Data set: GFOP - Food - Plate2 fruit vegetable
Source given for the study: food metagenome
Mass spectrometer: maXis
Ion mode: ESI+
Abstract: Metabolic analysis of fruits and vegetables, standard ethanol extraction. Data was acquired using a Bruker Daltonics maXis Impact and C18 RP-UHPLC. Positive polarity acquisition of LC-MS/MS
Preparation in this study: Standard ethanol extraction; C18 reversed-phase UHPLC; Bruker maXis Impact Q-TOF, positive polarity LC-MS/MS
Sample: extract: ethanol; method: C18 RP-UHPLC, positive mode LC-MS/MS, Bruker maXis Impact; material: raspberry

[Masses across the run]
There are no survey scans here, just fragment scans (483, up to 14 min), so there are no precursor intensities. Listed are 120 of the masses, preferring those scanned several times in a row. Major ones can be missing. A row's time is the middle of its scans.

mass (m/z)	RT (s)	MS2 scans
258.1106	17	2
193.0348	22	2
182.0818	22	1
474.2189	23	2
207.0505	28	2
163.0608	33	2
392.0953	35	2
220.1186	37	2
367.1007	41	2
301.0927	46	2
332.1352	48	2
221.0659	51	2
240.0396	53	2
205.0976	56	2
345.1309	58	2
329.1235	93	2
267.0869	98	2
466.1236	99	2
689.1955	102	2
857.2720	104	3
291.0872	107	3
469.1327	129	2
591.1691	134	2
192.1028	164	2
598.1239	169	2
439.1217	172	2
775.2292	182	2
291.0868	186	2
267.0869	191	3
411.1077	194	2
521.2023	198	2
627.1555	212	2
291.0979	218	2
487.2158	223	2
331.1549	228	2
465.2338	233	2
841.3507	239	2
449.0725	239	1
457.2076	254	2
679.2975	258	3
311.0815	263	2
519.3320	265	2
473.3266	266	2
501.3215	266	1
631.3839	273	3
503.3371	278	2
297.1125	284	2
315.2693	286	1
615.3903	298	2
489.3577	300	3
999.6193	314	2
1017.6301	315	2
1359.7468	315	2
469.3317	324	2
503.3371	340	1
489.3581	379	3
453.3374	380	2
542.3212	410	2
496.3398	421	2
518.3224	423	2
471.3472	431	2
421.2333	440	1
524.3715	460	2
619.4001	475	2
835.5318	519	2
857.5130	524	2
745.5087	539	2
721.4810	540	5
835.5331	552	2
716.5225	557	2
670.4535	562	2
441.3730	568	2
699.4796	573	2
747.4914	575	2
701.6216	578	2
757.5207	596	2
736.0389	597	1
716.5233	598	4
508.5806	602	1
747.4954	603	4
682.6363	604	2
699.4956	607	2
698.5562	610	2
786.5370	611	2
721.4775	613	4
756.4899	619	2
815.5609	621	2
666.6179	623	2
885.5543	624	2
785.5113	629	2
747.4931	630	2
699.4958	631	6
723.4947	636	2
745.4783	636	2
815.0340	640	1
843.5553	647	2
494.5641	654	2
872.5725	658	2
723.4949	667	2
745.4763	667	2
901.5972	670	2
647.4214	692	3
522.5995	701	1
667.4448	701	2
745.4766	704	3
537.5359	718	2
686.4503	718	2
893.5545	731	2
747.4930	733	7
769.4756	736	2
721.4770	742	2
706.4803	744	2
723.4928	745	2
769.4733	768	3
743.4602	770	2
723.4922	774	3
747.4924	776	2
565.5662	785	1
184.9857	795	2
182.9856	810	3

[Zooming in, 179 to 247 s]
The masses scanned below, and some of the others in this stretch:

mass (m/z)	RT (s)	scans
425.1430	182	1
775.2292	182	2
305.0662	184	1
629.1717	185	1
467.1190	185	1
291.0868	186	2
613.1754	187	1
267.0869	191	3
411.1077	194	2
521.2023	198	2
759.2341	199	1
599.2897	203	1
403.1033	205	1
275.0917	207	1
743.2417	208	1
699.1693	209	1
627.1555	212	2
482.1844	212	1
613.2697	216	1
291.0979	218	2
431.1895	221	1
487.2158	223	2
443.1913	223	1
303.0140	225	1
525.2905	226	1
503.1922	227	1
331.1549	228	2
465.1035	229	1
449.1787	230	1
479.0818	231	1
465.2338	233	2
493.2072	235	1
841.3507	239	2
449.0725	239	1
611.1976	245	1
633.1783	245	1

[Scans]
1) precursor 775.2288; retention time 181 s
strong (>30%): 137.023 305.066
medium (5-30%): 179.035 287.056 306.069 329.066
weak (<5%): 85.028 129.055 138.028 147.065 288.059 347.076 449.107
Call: Ion C33H43O21+, likely [M+H]+ of C33H42O21; structure open. Estimated probability 0.98. Likely class: Flavonoids.
Peaks: 449.107 C21H21O11+; 329.066 C17H13O7+; 305.066 C15H13O7+; 287.056 C15H11O6+; 179.035 C9H7O4+; 147.065 C6H11O4+; 137.023 C7H5O3+; 129.055 C6H9O3+

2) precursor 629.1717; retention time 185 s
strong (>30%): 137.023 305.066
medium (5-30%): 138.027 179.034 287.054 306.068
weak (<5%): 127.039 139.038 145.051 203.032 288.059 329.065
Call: The ion is C27H33O17+. Estimated probability 1.00. Likely class: Flavonoids.
Peaks: 329.065 C17H13O7+; 305.066 C15H13O7+; 179.034 C9H7O4+; 137.023 C7H5O3+

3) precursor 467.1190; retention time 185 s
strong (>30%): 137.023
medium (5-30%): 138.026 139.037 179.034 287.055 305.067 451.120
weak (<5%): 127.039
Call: Ion C21H23O12+, likely [M+H]+ of C21H22O12; structure open. Estimated probability 0.96. Likely class: Flavonoids.
Peaks: 305.067 C15H13O7+; 287.055 C15H11O6+; 179.034 C9H7O4+; 137.023 C7H5O3+; 127.039 C6H7O3+

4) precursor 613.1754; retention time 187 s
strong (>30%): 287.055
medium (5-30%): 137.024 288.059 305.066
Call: The ion is C27H33O16+. Estimated probability 1.00.
Peaks: 305.066 C15H13O7+; 287.055 C15H11O6+; 137.024 C7H5O3+

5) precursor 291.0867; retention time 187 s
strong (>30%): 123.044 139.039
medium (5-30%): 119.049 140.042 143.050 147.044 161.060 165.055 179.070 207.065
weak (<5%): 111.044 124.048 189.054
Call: [M+H]+, C15H14O6, c1(C2Oc3cc(O)cc(O)c3CC2O)ccc(O)c(O)c1, epicatechin [level 2] The spectrum does not separate it from 3`,4,4`,5,7-Pentahydroxyflavan (Oc1cc(O)c2c(c1)OC(c1ccc(O)c(O)c1)CC2O). Compound class: Phenylpropanoids and polyketides > Flavonoids.
Peaks: 207.065 C11H11O4+ (loss of C4H4O2); 189.054 C11H9O3+; 179.070 C10H11O3+; 165.055 C9H9O3+; 161.060 C10H9O2+; 147.044 C9H7O2+; 143.050 C10H7O+; 139.039 C7H7O3+; 123.044 C7H7O2+; 119.049 C8H7O+; 111.044 C6H7O2+

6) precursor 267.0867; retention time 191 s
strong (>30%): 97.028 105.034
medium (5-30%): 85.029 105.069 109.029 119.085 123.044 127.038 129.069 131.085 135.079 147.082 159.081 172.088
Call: The ion is C13H15O6+. Estimated probability 0.95.
Peaks: 159.081 C11H11O+; 147.082 C10H11O+; 131.085 C10H11+; 127.038 C6H7O3+; 123.044 C7H7O2+; 119.085 C9H11+; 109.029 C6H5O2+; 105.034 C7H5O+; 97.028 C5H5O2+; 85.029 C4H5O2+

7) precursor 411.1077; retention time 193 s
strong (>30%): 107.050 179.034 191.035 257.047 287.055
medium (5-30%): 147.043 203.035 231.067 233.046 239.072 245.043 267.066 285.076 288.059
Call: Ion C22H19O8+, likely [M+H]+ of C22H18O8; structure open. Estimated probability 0.75.
Peaks: 287.055 C15H11O6+; 285.076 C16H13O5+; 267.066 C16H11O4+; 233.046 C12H9O5+; 191.035 C10H7O4+; 179.034 C9H7O4+; 107.050 C7H7O+

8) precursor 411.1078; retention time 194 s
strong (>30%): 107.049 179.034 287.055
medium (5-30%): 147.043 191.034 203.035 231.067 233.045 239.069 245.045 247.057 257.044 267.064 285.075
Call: Ion C22H19O8+, likely [M+H]+ of C22H18O8; structure open. Estimated probability 0.75.
Peaks: 287.055 C15H11O6+; 285.075 C16H13O5+; 267.064 C16H11O4+; 257.044 C14H9O5+; 245.045 C13H9O5+; 233.045 C12H9O5+; 203.035 C11H7O4+; 191.034 C10H7O4+; 179.034 C9H7O4+; 147.043 C9H7O2+; 107.049 C7H7O+

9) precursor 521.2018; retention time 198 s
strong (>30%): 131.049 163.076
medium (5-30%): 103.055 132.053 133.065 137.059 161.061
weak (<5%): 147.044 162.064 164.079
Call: The ion is C26H33O11+. Estimated probability 1.00.
Peaks: 163.076 C10H11O2+; 161.061 C10H9O2+; 137.059 C8H9O2+; 133.065 C9H9O+; 131.049 C9H7O+; 103.055 C8H7+

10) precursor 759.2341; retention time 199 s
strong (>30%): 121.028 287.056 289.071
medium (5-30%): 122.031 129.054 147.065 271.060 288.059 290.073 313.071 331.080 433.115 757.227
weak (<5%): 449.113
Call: Ion C33H43O20+, likely [M+H]+ of C33H42O20; structure open. Estimated probability 0.95.
Peaks: 449.113 C14H25O16+; 433.115 C21H21O10+; 313.071 C17H13O6+; 289.071 C15H13O6+; 287.056 C15H11O6+; 271.060 C15H11O5+; 147.065 C6H11O4+; 129.054 C6H9O3+; 121.028 C7H5O2+

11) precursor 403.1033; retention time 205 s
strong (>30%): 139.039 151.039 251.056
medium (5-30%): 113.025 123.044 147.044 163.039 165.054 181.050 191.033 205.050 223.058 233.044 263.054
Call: Ion C20H19O9+, likely [M+H]+ of C20H18O9; structure open. Estimated probability 0.96.
Peaks: 263.054 C13H11O6+; 251.056 C12H11O6+; 233.044 C12H9O5+; 205.050 C11H9O4+; 191.033 C10H7O4+; 181.050 C9H9O4+; 165.054 C9H9O3+; 163.039 C9H7O3+; 151.039 C8H7O3+; 147.044 C9H7O2+; 139.039 C7H7O3+; 123.044 C7H7O2+
Ranked candidates for C20H18O9 [M+H]+: O=C1COC(Cc2c(O)cc(O)c3c2OC(c2ccc(O)c(O)c2)C(O)C3)=C1O, p=0.15; O=C1COC(Cc2c(O)cc3c(c2O)CC(O)C(c2ccc(O)c(O)c2)O3)=C1O, p=0.10; not listed, p=0.75

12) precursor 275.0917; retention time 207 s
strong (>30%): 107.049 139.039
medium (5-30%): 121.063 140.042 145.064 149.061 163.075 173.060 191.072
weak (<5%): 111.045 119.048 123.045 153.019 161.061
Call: C15H14O5, seen as [M+H]+. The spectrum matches Afzelechin, Oc1ccc(C2Oc3cc(O)cc(O)c3CC2O)cc1 (MSI level 2). Compound class: Phenylpropanoids and polyketides > Flavonoids.
Peaks: 173.060 C11H9O2+; 163.075 C10H11O2+; 149.061 C9H9O2+; 145.064 C10H9O+; 139.039 C7H7O3+; 123.045 C7H7O2+; 111.045 C6H7O2+; 107.049 C7H7O+ hydroxybenzyl

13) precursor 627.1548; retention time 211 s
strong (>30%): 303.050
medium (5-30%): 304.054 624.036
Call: The ion is C27H31O17+. Estimated probability 0.99. Likely class: Flavonoids.
Peaks: 303.050 C15H11O7+
Ranked candidates: Delphinidin 3,5-diglucoside, OCC1OC(Oc2cc3c(OC4OC(CO)C(O)C(O)C4O)cc(O)cc3[o+]c2-c2cc(O)c(O)c(O)c2)C(O)C(O)C1O as [M]+, p=0.13; q-Gal-glu, O=c1c(OC2OC(CO)C(O)C(O)C2O)c(-c2ccc(O)c(O)c2)oc2cc(OC3OC(CO)C(O)C(O)C3O)cc(O)c12 as [M+H]+, p=0.08; not listed, p=0.79

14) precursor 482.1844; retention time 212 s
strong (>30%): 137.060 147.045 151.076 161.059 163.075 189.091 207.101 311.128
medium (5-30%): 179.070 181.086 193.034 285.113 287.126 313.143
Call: Ion formula probably C23H32NO8S+. Estimated probability 0.83.
Peaks: 313.143 C19H21O4+; 311.128 C19H19O4+; 285.113 C17H17O4+; 207.101 C12H15O3+; 193.034 C6H9O7+; 189.091 C12H13O2+; 181.086 C10H13O3+; 179.070 C10H11O3+; 163.075 C10H11O2+; 151.076 C9H11O2+; 147.045 C9H7O2+; 137.060 C8H9O2+

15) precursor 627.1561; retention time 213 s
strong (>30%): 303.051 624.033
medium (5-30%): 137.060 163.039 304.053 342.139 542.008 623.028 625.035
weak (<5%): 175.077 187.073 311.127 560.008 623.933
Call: The ion is C27H31O17+.

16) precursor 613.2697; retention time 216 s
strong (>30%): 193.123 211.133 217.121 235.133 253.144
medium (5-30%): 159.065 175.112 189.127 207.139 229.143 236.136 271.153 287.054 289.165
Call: The ion is C26H45O16+. Estimated probability 0.97. Likely class: Fatty Acyls.
Peaks: 289.165 C14H25O6+; 271.153 C14H23O5+; 253.144 C14H21O4+; 235.133 C14H19O3+; 229.143 C12H21O4+; 211.133 C12H19O3+; 193.123 C12H17O2+; 189.127 C13H17O+; 175.112 C12H15O+; 159.065 C7H11O4+

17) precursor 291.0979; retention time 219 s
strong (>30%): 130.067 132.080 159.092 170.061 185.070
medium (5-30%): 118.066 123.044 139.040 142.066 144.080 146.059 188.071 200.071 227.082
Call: [M+H]+ of C14H14N2O5; best candidate, uncertain: Malonyltryptophan, O=C(O)CC(=O)NC(Cc1c[nH]c2ccccc12)C(=O)O. Estimated probability 0.66. Likely class: Carboxylic acids and derivatives.
Peaks: 227.082 C13H11N2O2+ (loss of CH2O2 + H2O); 200.071 C12H10NO2+ (loss of C2H5NO3); 188.071 C11H10NO2+; 185.070 C11H9N2O+; 170.061 C11H8NO+; 159.092 C10H11N2+; 146.059 C9H8NO+; 142.066 C10H8N+; 132.080 C9H10N+; 123.044 C7H7O2+; 118.066 C8H8N+
Ranked candidates for C14H14N2O5 [M+H]+: Malonyltryptophan, O=C(O)CC(=O)NC(Cc1c[nH]c2ccccc12)C(=O)O, p=0.66; not listed, p=0.34

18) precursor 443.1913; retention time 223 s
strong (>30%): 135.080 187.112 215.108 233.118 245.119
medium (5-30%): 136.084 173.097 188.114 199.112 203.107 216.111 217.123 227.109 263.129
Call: Ion C21H31O10+, likely [M+H]+ of C21H30O10; structure open. Estimated probability 0.98. Likely class: Prenol lipids.
Peaks: 263.129 C15H19O4+; 233.118 C14H17O3+; 217.123 C14H17O2+; 215.108 C14H15O2+; 203.107 C13H15O2+; 199.112 C14H15O+; 187.112 C13H15O+; 173.097 C12H13O+; 135.080 C9H11O+
Ranked candidates for C21H30O10 [M+H]+: CC(C=CC1(O)C(C)=CC(=O)CC1(C)COC1OC(CO)C(O)C(O)C1O)=CC(=O)O, p=0.08; CC(C=CC1(O)C(COC2OC(CO)C(O)C(O)C2O)=CC(=O)CC1(C)C)=CC(=O)O, p=0.05; not listed, p=0.87

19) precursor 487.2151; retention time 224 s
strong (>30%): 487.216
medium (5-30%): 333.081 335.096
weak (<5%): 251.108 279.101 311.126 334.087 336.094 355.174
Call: Ion C21H36NaO11+, likely [M+Na]+ of C21H36O11; structure open. Estimated probability 0.76.
Peaks: 487.216 precursor; 335.096 C11H20NaO10+; 333.081 C13H17O10+
Ranked candidates for C21H36O11 [M+Na]+: C=CC(C)(CCC=C(C)CO)OC1OC(COC2OCC(O)C(O)C2O)C(O)C(O)C1O, p=0.16; C=CC(C)(CCC=C(C)CO)OC1OC(COC2OCC(O)(CO)C2O)C(O)C(O)C1O, p=0.07; C=CC(C)(O)CCC=C(C)COC1OC(COC2OCC(O)C(O)C2O)C(O)C(O)C1O, p=0.05; CC(=CCCC(C)=CCOC1OC(COC2OCC(O)C(O)C2O)C(O)C(O)C1O)CO, p=0.05; not listed, p=0.67

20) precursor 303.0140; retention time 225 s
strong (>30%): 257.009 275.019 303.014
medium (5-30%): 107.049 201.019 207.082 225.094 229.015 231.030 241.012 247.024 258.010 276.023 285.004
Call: Level 2: Ellagic acid | C14H6O8 | [M+H]+ | c1(O)c(O)cc2c(=O)oc3c(O)c(O)cc4c(=O)oc1c2c34. Belongs to Phenylpropanoids and polyketides > Tannins.
Peaks: 303.014 precursor; 275.019 C13H7O7+ (loss of CO); 247.024 C12H7O6+ (loss of C2O2); 231.030 C12H7O5+ (loss of C2O3)

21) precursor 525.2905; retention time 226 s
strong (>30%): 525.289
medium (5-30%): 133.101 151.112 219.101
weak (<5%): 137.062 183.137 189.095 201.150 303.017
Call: Ion formula probably C24H45O12+. Estimated probability 0.79.
Peaks: 525.289 precursor; 219.101 C13H15O3+; 201.150 C11H21O3+; 151.112 C10H15O+; 133.101 C10H13+

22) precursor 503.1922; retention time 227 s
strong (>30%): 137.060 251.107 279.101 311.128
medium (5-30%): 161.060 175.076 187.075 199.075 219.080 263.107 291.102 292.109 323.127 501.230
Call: Level 2: Dehydrodiconiferyl alcohol 4-O-beta-D-glucopyranoside | C26H32O11 | [M+H-H2O]+ | COc1cc(C2Oc3c(OC)cc(C=CCO)cc3C2CO)ccc1OC1OC(CO)C(O)C(O)C1O No standard was run, so an isomer is possible. (Phenylpropanoids and polyketides > 2-arylbenzofuran flavonoids).
Peaks: 311.128 C19H19O4+; 292.109 C19H16O3+•; 291.102 C19H15O3+; 279.101 C18H15O3+; 263.107 C18H15O2+; 251.107 C17H15O2+; 219.080 C16H11O+; 199.075 C13H11O2+; 187.075 C12H11O2+; 175.076 C11H11O2+; 161.060 C10H9O2+; 137.060 C8H9O2+

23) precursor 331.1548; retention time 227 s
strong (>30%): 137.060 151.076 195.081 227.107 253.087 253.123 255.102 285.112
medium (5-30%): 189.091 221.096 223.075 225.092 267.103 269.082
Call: The ion is C19H23O5+. Estimated probability 1.00.
Peaks: 285.112 C17H17O4+ (loss of C2H6O); 269.082 C16H13O4+; 267.103 C17H15O3+; 255.102 C16H15O3+ (loss of C3H8O2); 253.123 C17H17O2+ (loss of C2H6O3); 227.107 C15H15O2+; 221.096 C16H13O+; 195.081 C14H11O+; 189.091 C12H13O2+; 151.076 C9H11O2+; 137.060 C8H9O2+

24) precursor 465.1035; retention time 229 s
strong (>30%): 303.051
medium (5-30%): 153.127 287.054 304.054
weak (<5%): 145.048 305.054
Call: The ion is C21H21O12+. Estimated probability 1.00.
Peaks: 303.051 C15H11O7+; 287.054 C15H11O6+

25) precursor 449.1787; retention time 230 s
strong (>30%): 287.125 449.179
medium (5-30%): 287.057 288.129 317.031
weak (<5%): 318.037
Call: Ion C21H30NaO9+, likely [M+Na]+ of C21H30O9; structure open. Estimated probability 0.92.
Peaks: 449.179 precursor; 287.125 C15H20NaO4+

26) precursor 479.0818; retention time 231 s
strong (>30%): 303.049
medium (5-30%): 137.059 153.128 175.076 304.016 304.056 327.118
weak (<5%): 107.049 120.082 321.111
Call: Likely Quercetin-3-O-glucuronide, O=C(O)C1OC(Oc2c(-c3ccc(O)c(O)c3)oc3cc(O)cc(O)c3c2=O)C(O)C(O)C1O or a close isomer (C21H18O13, [M+H]+). Estimated probability 0.79. Likely class: Flavonoids.
Peaks: 303.049 C15H11O7+; 175.076 C11H11O2+; 137.059 C8H9O2+; 107.049 C7H7O+

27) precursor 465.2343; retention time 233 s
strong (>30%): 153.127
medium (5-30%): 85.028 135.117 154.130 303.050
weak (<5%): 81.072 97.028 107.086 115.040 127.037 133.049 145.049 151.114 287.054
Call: Ion C21H37O11+, likely [M+H]+ of C21H36O11; structure open. Estimated probability 0.70.
Peaks: 153.127 C10H17O+; 145.049 C6H9O4+; 135.117 C10H15+; 133.049 C5H9O4+; 107.086 C8H11+; 85.028 C4H5O2+

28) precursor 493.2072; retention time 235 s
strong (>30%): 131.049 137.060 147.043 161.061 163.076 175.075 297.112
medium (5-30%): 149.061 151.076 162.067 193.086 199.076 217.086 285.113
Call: Ion C25H33O10+, likely [M+H]+ of C25H32O10; structure open. Estimated probability 0.79.
Peaks: 297.112 C18H17O4+; 285.113 C17H17O4+; 217.086 C13H13O3+; 199.076 C13H11O2+; 193.086 C11H13O3+; 175.075 C11H11O2+; 163.076 C10H11O2+; 162.067 C10H10O2+•; 161.061 C10H9O2+; 151.076 C9H11O2+; 149.061 C9H9O2+; 147.043 C9H7O2+; 137.060 C8H9O2+; 131.049 C9H7O+

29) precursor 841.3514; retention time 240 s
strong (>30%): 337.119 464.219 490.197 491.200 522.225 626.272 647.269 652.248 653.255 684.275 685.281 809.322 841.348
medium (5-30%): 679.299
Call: [M+H]+ of C41H52N4O15; a weak lead is COC(=O)C1C(=O)c2c([nH]c(Cc3[nH]c(C=O)c(C)c3CCOC3OC(CO)C(O)C(O)C3O)c2C)C1c1[nH]c(CC2NC(=O)C(C(O)CO)=C2C)c(C)c1CCC(=O)O or something close to it. Estimated probability 0.69. Likely class: Tetrapyrroles and derivatives.
Peaks: 841.348 precursor; 809.322 C40H49N4O14+ (loss of CH4O); 685.281 C31H45N2O15+; 684.275 C34H42N3O12+; 679.299 C35H43N4O10+; 653.255 C30H41N2O14+; 626.272 C32H40N3O10+; 522.225 C28H32N3O7+; 490.197 C27H28N3O6+; 464.219 C26H30N3O5+; 337.119 C19H17N2O4+

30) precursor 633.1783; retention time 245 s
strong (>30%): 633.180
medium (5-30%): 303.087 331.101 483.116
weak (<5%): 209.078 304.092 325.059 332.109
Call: Neohesperidin, COc1ccc(C2CC(=O)c3c(O)cc(OC4OC(CO)C(O)C(O)C4OC4OC(C)C(O)C(O)C4O)cc3O2)cc1O or a close isomer (C28H34O15, [M+Na]+). Estimated probability 0.92. Likely class: Flavonoids. This ion alone may not settle the call.
Peaks: 633.180 precursor; 331.101 C12H20NaO9+; 303.087 C16H15O6+; 209.078 C9H14NaO4+

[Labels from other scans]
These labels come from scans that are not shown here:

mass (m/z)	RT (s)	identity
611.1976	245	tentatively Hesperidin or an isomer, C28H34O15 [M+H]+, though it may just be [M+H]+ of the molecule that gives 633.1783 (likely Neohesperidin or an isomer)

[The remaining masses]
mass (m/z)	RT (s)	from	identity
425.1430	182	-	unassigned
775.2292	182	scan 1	probably C33H42O21 [M+H]+
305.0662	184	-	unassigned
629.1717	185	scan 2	C27H33O17+
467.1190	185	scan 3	probably C21H22O12 [M+H]+
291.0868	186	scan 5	putatively epicatechin or an isomer, C15H14O6 [M+H]+
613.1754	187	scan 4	C27H33O16+
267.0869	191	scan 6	C13H15O6+
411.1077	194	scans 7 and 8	probably C22H18O8 [M+H]+
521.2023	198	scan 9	C26H33O11+
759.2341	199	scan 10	probably C33H42O20 [M+H]+
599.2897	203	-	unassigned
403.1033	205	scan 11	probably C20H18O9 [M+H]+
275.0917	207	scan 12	putatively Afzelechin, C15H14O5 [M+H]+
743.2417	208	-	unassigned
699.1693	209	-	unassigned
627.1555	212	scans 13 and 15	C27H31O17+
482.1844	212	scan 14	tentatively C23H32NO8S+
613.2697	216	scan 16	C26H45O16+
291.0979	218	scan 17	tentatively Malonyltryptophan, C14H14N2O5 [M+H]+
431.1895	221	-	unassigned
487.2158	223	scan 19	probably C21H36O11 [M+Na]+
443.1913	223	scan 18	probably C21H30O10 [M+H]+
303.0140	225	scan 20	putatively Ellagic acid, C14H6O8 [M+H]+
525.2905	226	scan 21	tentatively C24H45O12+
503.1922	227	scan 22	putatively Dehydrodiconiferyl alcohol 4-O-beta-D-glucopyranoside or an isomer, C26H32O11 [M+H-H2O]+
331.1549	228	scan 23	C19H23O5+
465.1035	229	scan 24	C21H21O12+
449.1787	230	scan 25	probably C21H30O9 [M+Na]+
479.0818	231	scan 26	likely Quercetin-3-O-glucuronide or an isomer, C21H18O13 [M+H]+
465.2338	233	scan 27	probably C21H36O11 [M+H]+
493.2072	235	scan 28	probably C25H32O10 [M+H]+
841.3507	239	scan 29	tentatively COC(=O)C1C(=O)c2c([nH]c(Cc3[nH]c(C=O)c(C)c3CCOC3OC(CO)C(O)C(O)C3O)c2C)C1c1[nH]c(CC2NC(=O)C(C(O)CO)=C2C)c(C)c1CCC(=O)O or an isomer, C41H52N4O15 [M+H]+
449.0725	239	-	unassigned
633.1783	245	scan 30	likely Neohesperidin or an isomer, C28H34O15 [M+Na]+